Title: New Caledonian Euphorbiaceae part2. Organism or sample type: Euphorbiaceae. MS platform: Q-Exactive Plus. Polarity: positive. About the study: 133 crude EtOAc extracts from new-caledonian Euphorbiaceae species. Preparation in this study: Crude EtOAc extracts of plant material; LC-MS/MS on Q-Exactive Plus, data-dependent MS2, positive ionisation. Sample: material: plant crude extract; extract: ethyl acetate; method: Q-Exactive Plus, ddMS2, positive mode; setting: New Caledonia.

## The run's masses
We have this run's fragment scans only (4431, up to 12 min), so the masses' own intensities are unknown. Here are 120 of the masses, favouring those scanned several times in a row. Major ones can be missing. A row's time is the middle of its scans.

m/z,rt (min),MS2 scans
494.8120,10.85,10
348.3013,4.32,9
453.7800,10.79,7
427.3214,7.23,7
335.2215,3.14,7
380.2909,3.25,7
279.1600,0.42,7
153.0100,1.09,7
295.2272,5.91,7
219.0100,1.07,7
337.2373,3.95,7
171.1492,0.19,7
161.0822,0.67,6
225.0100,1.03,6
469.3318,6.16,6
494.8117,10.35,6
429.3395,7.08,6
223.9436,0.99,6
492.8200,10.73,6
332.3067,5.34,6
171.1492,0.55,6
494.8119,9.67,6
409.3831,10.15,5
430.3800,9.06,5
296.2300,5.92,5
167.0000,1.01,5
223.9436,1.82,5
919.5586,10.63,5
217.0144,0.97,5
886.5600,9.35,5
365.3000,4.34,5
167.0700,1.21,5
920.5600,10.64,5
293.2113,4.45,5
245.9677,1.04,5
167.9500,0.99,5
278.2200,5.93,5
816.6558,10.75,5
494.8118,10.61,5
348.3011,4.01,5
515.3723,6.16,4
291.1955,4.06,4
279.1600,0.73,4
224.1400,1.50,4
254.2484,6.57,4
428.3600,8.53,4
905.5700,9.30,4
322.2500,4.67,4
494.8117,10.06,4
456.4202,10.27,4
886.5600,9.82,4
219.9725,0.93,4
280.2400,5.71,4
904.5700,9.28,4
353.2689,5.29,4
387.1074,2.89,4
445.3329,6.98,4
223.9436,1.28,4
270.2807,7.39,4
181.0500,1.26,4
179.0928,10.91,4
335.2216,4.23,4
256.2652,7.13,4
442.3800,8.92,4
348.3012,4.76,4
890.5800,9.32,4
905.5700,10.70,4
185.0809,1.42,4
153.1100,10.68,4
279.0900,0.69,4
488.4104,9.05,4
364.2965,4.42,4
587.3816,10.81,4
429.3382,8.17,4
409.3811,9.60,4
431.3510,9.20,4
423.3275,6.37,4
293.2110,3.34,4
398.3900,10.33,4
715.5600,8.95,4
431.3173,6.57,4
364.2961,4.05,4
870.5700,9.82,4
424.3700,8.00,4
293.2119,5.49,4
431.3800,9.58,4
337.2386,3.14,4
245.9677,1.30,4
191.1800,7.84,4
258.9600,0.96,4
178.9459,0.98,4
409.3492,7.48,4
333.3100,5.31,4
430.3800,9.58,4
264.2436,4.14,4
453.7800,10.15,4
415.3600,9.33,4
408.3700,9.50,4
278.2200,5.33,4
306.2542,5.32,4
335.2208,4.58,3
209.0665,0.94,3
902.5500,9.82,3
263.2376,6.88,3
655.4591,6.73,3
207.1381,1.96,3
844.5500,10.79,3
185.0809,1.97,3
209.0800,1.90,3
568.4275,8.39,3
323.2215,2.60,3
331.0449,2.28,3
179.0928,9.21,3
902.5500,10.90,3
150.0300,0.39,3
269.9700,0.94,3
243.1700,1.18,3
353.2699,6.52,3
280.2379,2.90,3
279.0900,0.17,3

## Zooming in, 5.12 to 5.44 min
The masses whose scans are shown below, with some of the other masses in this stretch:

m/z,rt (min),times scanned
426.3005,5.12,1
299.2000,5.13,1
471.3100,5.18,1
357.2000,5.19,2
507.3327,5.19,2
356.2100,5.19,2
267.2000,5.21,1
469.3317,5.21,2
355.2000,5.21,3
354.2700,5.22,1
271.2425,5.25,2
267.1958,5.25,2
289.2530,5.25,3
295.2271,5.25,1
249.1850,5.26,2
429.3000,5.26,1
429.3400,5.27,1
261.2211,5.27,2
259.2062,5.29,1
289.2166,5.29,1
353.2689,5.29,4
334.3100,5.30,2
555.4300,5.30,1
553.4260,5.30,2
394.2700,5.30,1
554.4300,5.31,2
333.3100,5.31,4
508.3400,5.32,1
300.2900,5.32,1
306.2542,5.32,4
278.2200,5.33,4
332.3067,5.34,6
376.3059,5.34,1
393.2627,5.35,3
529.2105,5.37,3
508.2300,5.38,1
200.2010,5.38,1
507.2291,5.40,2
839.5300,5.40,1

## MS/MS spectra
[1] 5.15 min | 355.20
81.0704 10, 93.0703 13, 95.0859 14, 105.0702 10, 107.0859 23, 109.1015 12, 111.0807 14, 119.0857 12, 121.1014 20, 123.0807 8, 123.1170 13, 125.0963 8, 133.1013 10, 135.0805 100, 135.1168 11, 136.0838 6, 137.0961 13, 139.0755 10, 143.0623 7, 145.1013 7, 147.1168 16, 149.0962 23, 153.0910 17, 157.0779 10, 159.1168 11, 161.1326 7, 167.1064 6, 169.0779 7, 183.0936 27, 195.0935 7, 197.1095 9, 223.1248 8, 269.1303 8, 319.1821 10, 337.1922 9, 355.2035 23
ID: Fragments with one fitting formula: 119.0857 C9H11+, 109.1015 C8H13+, 107.0859 C8H11+, 105.0702 C8H9+, 95.0859 C7H11+, 93.0703 C7H9+, 81.0704 C6H9+.

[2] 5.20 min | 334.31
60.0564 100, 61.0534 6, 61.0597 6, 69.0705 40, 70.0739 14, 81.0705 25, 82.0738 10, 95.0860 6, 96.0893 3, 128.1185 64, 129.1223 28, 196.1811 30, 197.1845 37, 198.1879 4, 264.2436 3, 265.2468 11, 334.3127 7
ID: Fragments with one fitting formula: 95.0860 C7H11+, 81.0705 C6H9+, 69.0705 C5H9+.

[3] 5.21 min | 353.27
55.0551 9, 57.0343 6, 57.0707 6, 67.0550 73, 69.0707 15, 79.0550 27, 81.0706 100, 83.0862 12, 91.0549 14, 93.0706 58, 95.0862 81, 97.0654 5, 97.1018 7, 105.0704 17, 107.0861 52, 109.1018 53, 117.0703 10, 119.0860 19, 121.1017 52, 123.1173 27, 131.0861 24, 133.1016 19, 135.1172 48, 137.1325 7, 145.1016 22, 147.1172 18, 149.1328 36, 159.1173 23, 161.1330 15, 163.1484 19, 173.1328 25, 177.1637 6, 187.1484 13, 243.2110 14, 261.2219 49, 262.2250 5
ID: [M+H]+ of MG 18:3, C21H36O4; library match, given at the level the spectrum supports. The chain is known only by its carbons and double bonds.
Peak assignments:
55.0551 C4H7+
57.0343 C3H5O+
57.0707 C4H9+
67.0550 C5H7+
69.0707 C5H9+
79.0550 C6H7+
81.0706 C6H9+
83.0862 C6H11+
91.0549 C7H7+
93.0706 C7H9+
95.0862 C7H11+
97.1018 C7H13+
105.0704 C8H9+
107.0861 C8H11+
109.1018 C8H13+
117.0703 C9H9+
119.0860 C9H11+
131.0861 C10H11+
137.1325 C10H17+
163.1484 C12H19+ loss of C9H18O4
173.1328 C13H17+
177.1637 C13H21+ loss of C8H16O4
187.1484 C14H19+
243.2110 C18H27+
261.2219 C18H29O+ loss of C3H8O3

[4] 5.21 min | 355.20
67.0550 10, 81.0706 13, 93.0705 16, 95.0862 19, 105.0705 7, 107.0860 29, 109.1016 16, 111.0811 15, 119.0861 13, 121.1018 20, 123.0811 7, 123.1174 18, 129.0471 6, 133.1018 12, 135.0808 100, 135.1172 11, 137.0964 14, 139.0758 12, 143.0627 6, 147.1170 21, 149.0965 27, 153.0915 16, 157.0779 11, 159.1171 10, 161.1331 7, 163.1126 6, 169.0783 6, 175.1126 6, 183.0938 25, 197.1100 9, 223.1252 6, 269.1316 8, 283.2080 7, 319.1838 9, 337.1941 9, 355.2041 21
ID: Fragments with one fitting formula: 163.1126 C11H15O+, 119.0861 C9H11+, 111.0811 C7H11O+, 109.1016 C8H13+, 107.0860 C8H11+, 105.0705 C8H9+, 95.0862 C7H11+, 93.0705 C7H9+, 81.0706 C6H9+, 67.0550 C5H7+.

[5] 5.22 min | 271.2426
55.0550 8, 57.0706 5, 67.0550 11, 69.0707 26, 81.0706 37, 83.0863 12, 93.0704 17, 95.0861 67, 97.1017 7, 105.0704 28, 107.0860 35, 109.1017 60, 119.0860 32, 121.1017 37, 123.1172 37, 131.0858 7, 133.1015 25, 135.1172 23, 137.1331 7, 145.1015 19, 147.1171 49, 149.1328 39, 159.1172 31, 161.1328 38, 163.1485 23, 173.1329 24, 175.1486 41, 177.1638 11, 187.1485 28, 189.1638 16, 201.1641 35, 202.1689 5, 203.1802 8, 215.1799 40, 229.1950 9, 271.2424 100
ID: Fragments with one fitting formula: 173.1329 C13H17+, 163.1485 C12H19+, 137.1331 C10H17+, 131.0858 C10H11+, 119.0860 C9H11+, 109.1017 C8H13+, 107.0860 C8H11+, 105.0704 C8H9+, 97.1017 C7H13+, 95.0861 C7H11+, 93.0704 C7H9+, 83.0863 C6H11+, 81.0706 C6H9+, 69.0707 C5H9+, 67.0550 C5H7+, 57.0706 C4H9+, 55.0550 C4H7+.

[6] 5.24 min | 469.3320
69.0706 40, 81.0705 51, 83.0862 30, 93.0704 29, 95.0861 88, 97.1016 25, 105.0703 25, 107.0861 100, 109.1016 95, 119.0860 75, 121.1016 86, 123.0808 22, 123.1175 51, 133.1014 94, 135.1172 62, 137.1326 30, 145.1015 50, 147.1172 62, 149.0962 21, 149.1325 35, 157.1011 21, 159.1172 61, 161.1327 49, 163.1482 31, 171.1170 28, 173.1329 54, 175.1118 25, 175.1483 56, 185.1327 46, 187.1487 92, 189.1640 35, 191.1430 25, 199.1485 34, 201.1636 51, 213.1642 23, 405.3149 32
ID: [M+H]+ of C30H44O4; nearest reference CC1(C(=O)O)CCC2(C)CCC3(C)C(=C2C1)CC(=O)C1C2(C)CCC(=O)C(C)(C)C2CCC13C, or a close isomer.
Peak assignments:
69.0706 C5H9+
81.0705 C6H9+
93.0704 C7H9+
95.0861 C7H11+
105.0703 C8H9+
107.0861 C8H11+
109.1016 C8H13+
119.0860 C9H11+
123.0808 C8H11O+
149.0962 C10H13O+
157.1011 C12H13+
163.1482 C12H19+
171.1170 C13H15+
173.1329 C13H17+
175.1118 C12H15O+
175.1483 C13H19+
187.1487 C14H19+
189.1640 C14H21+
199.1485 C15H19+

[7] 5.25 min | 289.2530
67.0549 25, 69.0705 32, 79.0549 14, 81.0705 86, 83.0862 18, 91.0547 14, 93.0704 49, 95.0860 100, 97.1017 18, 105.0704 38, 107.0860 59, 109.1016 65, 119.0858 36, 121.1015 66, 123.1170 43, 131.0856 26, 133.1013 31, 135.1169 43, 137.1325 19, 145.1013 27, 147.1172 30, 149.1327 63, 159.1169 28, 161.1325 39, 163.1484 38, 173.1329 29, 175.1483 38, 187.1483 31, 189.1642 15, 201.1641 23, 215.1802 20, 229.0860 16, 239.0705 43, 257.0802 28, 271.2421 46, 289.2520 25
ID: FA 20:3, C20H34O2, [M+H-H2O]+ (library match). (fatty acid).
Peak assignments:
67.0549 C5H7+
69.0705 C5H9+
79.0549 C6H7+
81.0705 C6H9+
83.0862 C6H11+
91.0547 C7H7+ loss of C13H26O
93.0704 C7H9+ loss of C13H24O
95.0860 C7H11+ loss of C13H22O
97.1017 C7H13+ loss of C13H20O
105.0704 C8H9+ loss of C12H24O
107.0860 C8H11+ loss of C12H22O
109.1016 C8H13+ loss of C12H20O
119.0858 C9H11+ loss of C11H22O
131.0856 C10H11+ loss of C10H22O
137.1325 C10H17+ loss of C10H16O
163.1484 C12H19+ loss of C8H14O
173.1329 C13H17+ loss of C7H16O
175.1483 C13H19+ loss of C7H14O
187.1483 C14H19+ loss of C6H14O
189.1642 C14H21+ loss of C6H12O
201.1641 C15H21+ loss of C5H12O
215.1802 C16H23+ loss of C4H10O
271.2421 C20H31+ loss of H2O
289.2520 C20H33O+ precursor

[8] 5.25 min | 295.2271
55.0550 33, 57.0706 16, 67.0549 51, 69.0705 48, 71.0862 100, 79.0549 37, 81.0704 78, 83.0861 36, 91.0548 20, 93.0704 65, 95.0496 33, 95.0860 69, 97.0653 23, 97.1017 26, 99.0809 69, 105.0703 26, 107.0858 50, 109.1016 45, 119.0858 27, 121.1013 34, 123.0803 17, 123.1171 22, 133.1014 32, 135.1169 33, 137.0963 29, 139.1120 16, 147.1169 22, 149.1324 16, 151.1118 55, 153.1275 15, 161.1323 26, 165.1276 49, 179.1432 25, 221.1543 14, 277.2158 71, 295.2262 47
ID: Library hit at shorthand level: FA 18:3;O | C18H30O3 | [M+H]+. Only the carbons, unsaturation and extra oxygens of the chain are known.
Peak assignments:
55.0550 C4H7+
57.0706 C4H9+
67.0549 C5H7+
69.0705 C5H9+
71.0862 C5H11+
79.0549 C6H7+
81.0704 C6H9+
83.0861 C6H11+
91.0548 C7H7+
93.0704 C7H9+
95.0496 C6H7O+
95.0860 C7H11+
97.0653 C6H9O+ loss of C12H22O2
97.1017 C7H13+ loss of C11H18O3
99.0809 C6H11O+ loss of C12H20O2
105.0703 C8H9+ loss of C10H22O3
107.0858 C8H11+ loss of C10H20O3
109.1016 C8H13+ loss of C10H18O3
119.0858 C9H11+ loss of C9H20O3
123.0803 C8H11O+ loss of C10H20O2
137.0963 C9H13O+ loss of C9H18O2
151.1118 C10H15O+ loss of C8H16O2
153.1275 C10H17O+ loss of C8H14O2
165.1276 C11H17O+ loss of C7H14O2
179.1432 C12H19O+ loss of C6H12O2
277.2158 C18H29O2+ loss of H2O
295.2262 C18H31O3+ precursor

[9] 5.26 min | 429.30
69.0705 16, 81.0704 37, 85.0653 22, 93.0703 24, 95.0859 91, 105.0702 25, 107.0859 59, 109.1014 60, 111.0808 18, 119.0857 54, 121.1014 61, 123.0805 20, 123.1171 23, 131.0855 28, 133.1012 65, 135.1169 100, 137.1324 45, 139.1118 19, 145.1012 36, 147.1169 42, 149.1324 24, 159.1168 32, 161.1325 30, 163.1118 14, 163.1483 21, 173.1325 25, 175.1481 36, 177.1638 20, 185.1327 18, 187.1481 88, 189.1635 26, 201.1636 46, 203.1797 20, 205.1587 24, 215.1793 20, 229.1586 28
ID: Fragments with one fitting formula: 173.1325 C13H17+, 163.1483 C12H19+, 137.1324 C10H17+, 131.0855 C10H11+, 119.0857 C9H11+, 109.1014 C8H13+, 107.0859 C8H11+, 105.0702 C8H9+, 95.0859 C7H11+, 93.0703 C7H9+, 81.0704 C6H9+, 69.0705 C5H9+.

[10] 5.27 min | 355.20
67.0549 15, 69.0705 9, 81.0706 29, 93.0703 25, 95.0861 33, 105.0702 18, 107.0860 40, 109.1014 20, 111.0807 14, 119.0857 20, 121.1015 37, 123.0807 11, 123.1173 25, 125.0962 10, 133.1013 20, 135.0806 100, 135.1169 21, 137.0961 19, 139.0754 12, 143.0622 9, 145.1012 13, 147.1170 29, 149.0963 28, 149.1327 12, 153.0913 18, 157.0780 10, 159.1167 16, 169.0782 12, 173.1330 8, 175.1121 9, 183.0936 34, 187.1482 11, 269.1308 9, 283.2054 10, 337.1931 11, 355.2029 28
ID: Fragments with one fitting formula: 173.1330 C13H17+, 119.0857 C9H11+, 109.1014 C8H13+, 107.0860 C8H11+, 105.0702 C8H9+, 95.0861 C7H11+, 93.0703 C7H9+, 81.0706 C6H9+, 69.0705 C5H9+, 67.0549 C5H7+.

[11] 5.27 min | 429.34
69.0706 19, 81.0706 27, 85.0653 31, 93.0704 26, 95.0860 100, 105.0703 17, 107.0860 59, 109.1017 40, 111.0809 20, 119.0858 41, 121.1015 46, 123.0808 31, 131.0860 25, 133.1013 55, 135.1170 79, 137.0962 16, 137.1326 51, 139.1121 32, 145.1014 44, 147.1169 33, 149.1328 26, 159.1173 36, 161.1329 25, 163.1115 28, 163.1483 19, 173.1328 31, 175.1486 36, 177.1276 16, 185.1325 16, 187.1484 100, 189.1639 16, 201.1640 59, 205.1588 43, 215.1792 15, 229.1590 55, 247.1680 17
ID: Fragments with one fitting formula: 173.1328 C13H17+, 163.1483 C12H19+, 137.1326 C10H17+, 131.0860 C10H11+, 119.0858 C9H11+, 109.1017 C8H13+, 107.0860 C8H11+, 105.0703 C8H9+, 95.0860 C7H11+, 93.0704 C7H9+, 81.0706 C6H9+, 69.0706 C5H9+.

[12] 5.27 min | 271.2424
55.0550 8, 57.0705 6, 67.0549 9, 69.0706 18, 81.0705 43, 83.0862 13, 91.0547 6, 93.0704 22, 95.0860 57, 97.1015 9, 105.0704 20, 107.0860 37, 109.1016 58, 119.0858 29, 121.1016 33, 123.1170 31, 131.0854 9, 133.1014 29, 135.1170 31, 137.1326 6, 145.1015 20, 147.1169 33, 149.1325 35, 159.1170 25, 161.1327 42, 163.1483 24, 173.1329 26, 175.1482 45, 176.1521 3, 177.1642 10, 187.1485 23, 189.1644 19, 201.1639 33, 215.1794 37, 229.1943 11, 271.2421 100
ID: Fragments with one fitting formula: 173.1329 C13H17+, 163.1483 C12H19+, 137.1326 C10H17+, 131.0854 C10H11+, 119.0858 C9H11+, 109.1016 C8H13+, 107.0860 C8H11+, 105.0704 C8H9+, 97.1015 C7H13+, 95.0860 C7H11+, 93.0704 C7H9+, 91.0547 C7H7+, 83.0862 C6H11+, 81.0705 C6H9+, 69.0706 C5H9+, 67.0549 C5H7+, 57.0705 C4H9+, 55.0550 C4H7+.

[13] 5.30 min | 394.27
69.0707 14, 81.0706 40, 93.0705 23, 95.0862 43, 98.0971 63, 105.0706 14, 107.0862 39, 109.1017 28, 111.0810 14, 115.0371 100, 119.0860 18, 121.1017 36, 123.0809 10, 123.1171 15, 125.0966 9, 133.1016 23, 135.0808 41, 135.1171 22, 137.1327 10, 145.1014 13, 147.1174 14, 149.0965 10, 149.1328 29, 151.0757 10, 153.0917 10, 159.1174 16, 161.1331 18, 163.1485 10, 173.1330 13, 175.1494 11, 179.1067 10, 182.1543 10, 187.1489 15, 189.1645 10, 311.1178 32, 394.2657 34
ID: Fragments with one fitting formula: 173.1330 C13H17+, 163.1485 C12H19+, 137.1327 C10H17+, 119.0860 C9H11+, 109.1017 C8H13+, 107.0862 C8H11+, 105.0706 C8H9+, 98.0971 C6H12N+, 95.0862 C7H11+, 93.0705 C7H9+, 81.0706 C6H9+, 69.0707 C5H9+.

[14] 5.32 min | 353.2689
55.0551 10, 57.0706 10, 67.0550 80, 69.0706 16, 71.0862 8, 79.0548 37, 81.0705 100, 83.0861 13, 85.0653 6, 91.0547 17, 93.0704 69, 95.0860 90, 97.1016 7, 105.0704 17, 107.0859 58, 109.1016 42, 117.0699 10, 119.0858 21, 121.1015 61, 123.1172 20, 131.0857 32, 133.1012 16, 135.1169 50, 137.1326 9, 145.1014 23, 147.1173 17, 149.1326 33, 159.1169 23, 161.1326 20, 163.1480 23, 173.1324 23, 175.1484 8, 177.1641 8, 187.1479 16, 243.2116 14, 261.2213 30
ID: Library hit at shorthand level: MG 18:3 | C21H36O4 | [M+H]+. Double-bond position and branching are not determined. Belongs to monoacylglycerol.
Peak assignments:
55.0551 C4H7+
57.0706 C4H9+
67.0550 C5H7+
69.0706 C5H9+
79.0548 C6H7+
81.0705 C6H9+
83.0861 C6H11+
85.0653 C5H9O+
91.0547 C7H7+
93.0704 C7H9+
95.0860 C7H11+
97.1016 C7H13+
105.0704 C8H9+
107.0859 C8H11+
109.1016 C8H13+
117.0699 C9H9+
119.0858 C9H11+
131.0857 C10H11+
137.1326 C10H17+
163.1480 C12H19+ loss of C9H18O4
173.1324 C13H17+
175.1484 C13H19+ loss of C8H18O4
177.1641 C13H21+ loss of C8H16O4
187.1479 C14H19+
243.2116 C18H27+
261.2213 C18H29O+ loss of C3H8O3

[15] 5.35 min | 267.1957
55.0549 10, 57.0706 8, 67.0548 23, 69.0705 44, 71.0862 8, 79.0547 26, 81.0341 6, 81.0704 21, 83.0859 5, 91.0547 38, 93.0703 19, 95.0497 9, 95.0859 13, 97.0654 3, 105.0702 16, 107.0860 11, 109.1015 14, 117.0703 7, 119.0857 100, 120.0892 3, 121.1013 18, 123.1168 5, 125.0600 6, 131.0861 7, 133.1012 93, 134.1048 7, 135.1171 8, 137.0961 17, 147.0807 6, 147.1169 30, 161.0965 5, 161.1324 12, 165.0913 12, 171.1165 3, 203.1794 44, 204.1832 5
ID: Fragments with one fitting formula: 119.0857 C9H11+, 109.1015 C8H13+, 107.0860 C8H11+, 105.0702 C8H9+, 95.0859 C7H11+, 93.0703 C7H9+, 91.0547 C7H7+, 83.0859 C6H11+, 81.0704 C6H9+, 81.0341 C5H5O+, 79.0547 C6H7+, 71.0862 C5H11+, 69.0705 C5H9+, 67.0548 C5H7+, 57.0706 C4H9+, 55.0549 C4H7+.

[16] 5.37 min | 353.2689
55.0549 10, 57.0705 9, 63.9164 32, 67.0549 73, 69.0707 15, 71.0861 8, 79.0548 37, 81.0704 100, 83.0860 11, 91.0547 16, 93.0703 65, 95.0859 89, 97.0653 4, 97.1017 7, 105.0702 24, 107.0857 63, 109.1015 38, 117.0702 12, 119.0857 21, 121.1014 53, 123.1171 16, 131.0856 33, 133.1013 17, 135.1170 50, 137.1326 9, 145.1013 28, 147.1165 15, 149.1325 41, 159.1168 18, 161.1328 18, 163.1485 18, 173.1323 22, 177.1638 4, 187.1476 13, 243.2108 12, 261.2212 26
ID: MG 18:3, C21H36O4, [M+H]+ (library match). The chain is known only by its carbons and double bonds. Belongs to monoacylglycerol.
Peak assignments:
55.0549 C4H7+
57.0705 C4H9+
67.0549 C5H7+
69.0707 C5H9+
79.0548 C6H7+
81.0704 C6H9+
83.0860 C6H11+
91.0547 C7H7+
93.0703 C7H9+
95.0859 C7H11+
97.1017 C7H13+
105.0702 C8H9+
107.0857 C8H11+
109.1015 C8H13+
117.0702 C9H9+
119.0857 C9H11+
131.0856 C10H11+
137.1326 C10H17+
163.1485 C12H19+ loss of C9H18O4
173.1323 C13H17+
177.1638 C13H21+ loss of C8H16O4
187.1476 C14H19+
243.2108 C18H27+
261.2212 C18H29O+ loss of C3H8O3

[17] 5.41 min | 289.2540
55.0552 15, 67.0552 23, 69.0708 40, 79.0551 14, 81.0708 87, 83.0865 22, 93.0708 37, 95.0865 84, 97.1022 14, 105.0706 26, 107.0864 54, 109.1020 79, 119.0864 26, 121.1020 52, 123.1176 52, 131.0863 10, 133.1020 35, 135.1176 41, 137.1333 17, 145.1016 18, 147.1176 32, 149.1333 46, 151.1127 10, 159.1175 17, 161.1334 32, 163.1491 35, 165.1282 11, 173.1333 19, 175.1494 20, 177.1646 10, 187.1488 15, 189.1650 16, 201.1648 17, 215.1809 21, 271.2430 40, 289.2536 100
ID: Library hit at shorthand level: FA 20:3 | C20H34O2 | [M+H-H2O]+. The chain is known only by its carbons and double bonds.
Peak assignments:
55.0552 C4H7+
67.0552 C5H7+
69.0708 C5H9+
79.0551 C6H7+
81.0708 C6H9+
83.0865 C6H11+
93.0708 C7H9+ loss of C13H24O
95.0865 C7H11+ loss of C13H22O
97.1022 C7H13+ loss of C13H20O
105.0706 C8H9+ loss of C12H24O
107.0864 C8H11+ loss of C12H22O
109.1020 C8H13+ loss of C12H20O
119.0864 C9H11+ loss of C11H22O
131.0863 C10H11+ loss of C10H22O
137.1333 C10H17+ loss of C10H16O
163.1491 C12H19+ loss of C8H14O
173.1333 C13H17+ loss of C7H16O
175.1494 C13H19+ loss of C7H14O
177.1646 C13H21+ loss of C7H12O
187.1488 C14H19+ loss of C6H14O
189.1650 C14H21+ loss of C6H12O
201.1648 C15H21+ loss of C5H12O
215.1809 C16H23+ loss of C4H10O
271.2430 C20H31+ loss of H2O
289.2536 C20H33O+ precursor

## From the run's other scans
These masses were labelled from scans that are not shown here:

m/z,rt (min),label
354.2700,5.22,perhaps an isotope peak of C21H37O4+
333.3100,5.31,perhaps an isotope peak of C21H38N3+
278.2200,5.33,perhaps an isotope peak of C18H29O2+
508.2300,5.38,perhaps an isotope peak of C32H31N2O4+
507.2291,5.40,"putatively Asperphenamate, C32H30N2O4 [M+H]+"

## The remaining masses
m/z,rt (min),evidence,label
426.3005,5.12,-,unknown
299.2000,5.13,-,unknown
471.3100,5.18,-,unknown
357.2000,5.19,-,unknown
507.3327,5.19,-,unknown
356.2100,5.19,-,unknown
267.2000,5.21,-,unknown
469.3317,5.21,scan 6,"tentatively CC1(C(=O)O)CCC2(C)CCC3(C)C(=C2C1)CC(=O)C1C2(C)CCC(=O)C(C)(C)C2CCC13C or an isomer, C30H44O4 [M+H]+"
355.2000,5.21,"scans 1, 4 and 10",unknown
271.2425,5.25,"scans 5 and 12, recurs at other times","unknown (perhaps background, or a peak's tail)"
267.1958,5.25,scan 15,unknown
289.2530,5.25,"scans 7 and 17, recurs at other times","putatively FA 20:3, C20H34O2 [M+H-H2O]+ (perhaps background, or a peak's tail)"
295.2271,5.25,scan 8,"putatively FA 18:3;O, C18H30O3 [M+H]+"
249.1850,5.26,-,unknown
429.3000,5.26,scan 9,unknown
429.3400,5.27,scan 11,unknown
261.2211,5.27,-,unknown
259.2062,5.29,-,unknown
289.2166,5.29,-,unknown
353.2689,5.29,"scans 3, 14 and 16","putatively MG 18:3, C21H36O4 [M+H]+"
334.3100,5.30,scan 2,unknown
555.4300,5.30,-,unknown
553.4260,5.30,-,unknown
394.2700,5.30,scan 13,unknown
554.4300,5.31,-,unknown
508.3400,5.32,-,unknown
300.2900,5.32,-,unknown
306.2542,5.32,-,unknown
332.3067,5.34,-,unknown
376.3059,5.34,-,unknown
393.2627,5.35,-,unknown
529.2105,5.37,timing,probably [M+Na]+ of the molecule that gives 507.2291 (putatively Asperphenamate)
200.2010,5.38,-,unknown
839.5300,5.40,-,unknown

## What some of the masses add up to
- At 5.40 min, 2 masses probably come from one molecule, putatively Asperphenamate (C32H30N2O4): 507.2291 [M+H]+ and 529.2105 [M+Na]+.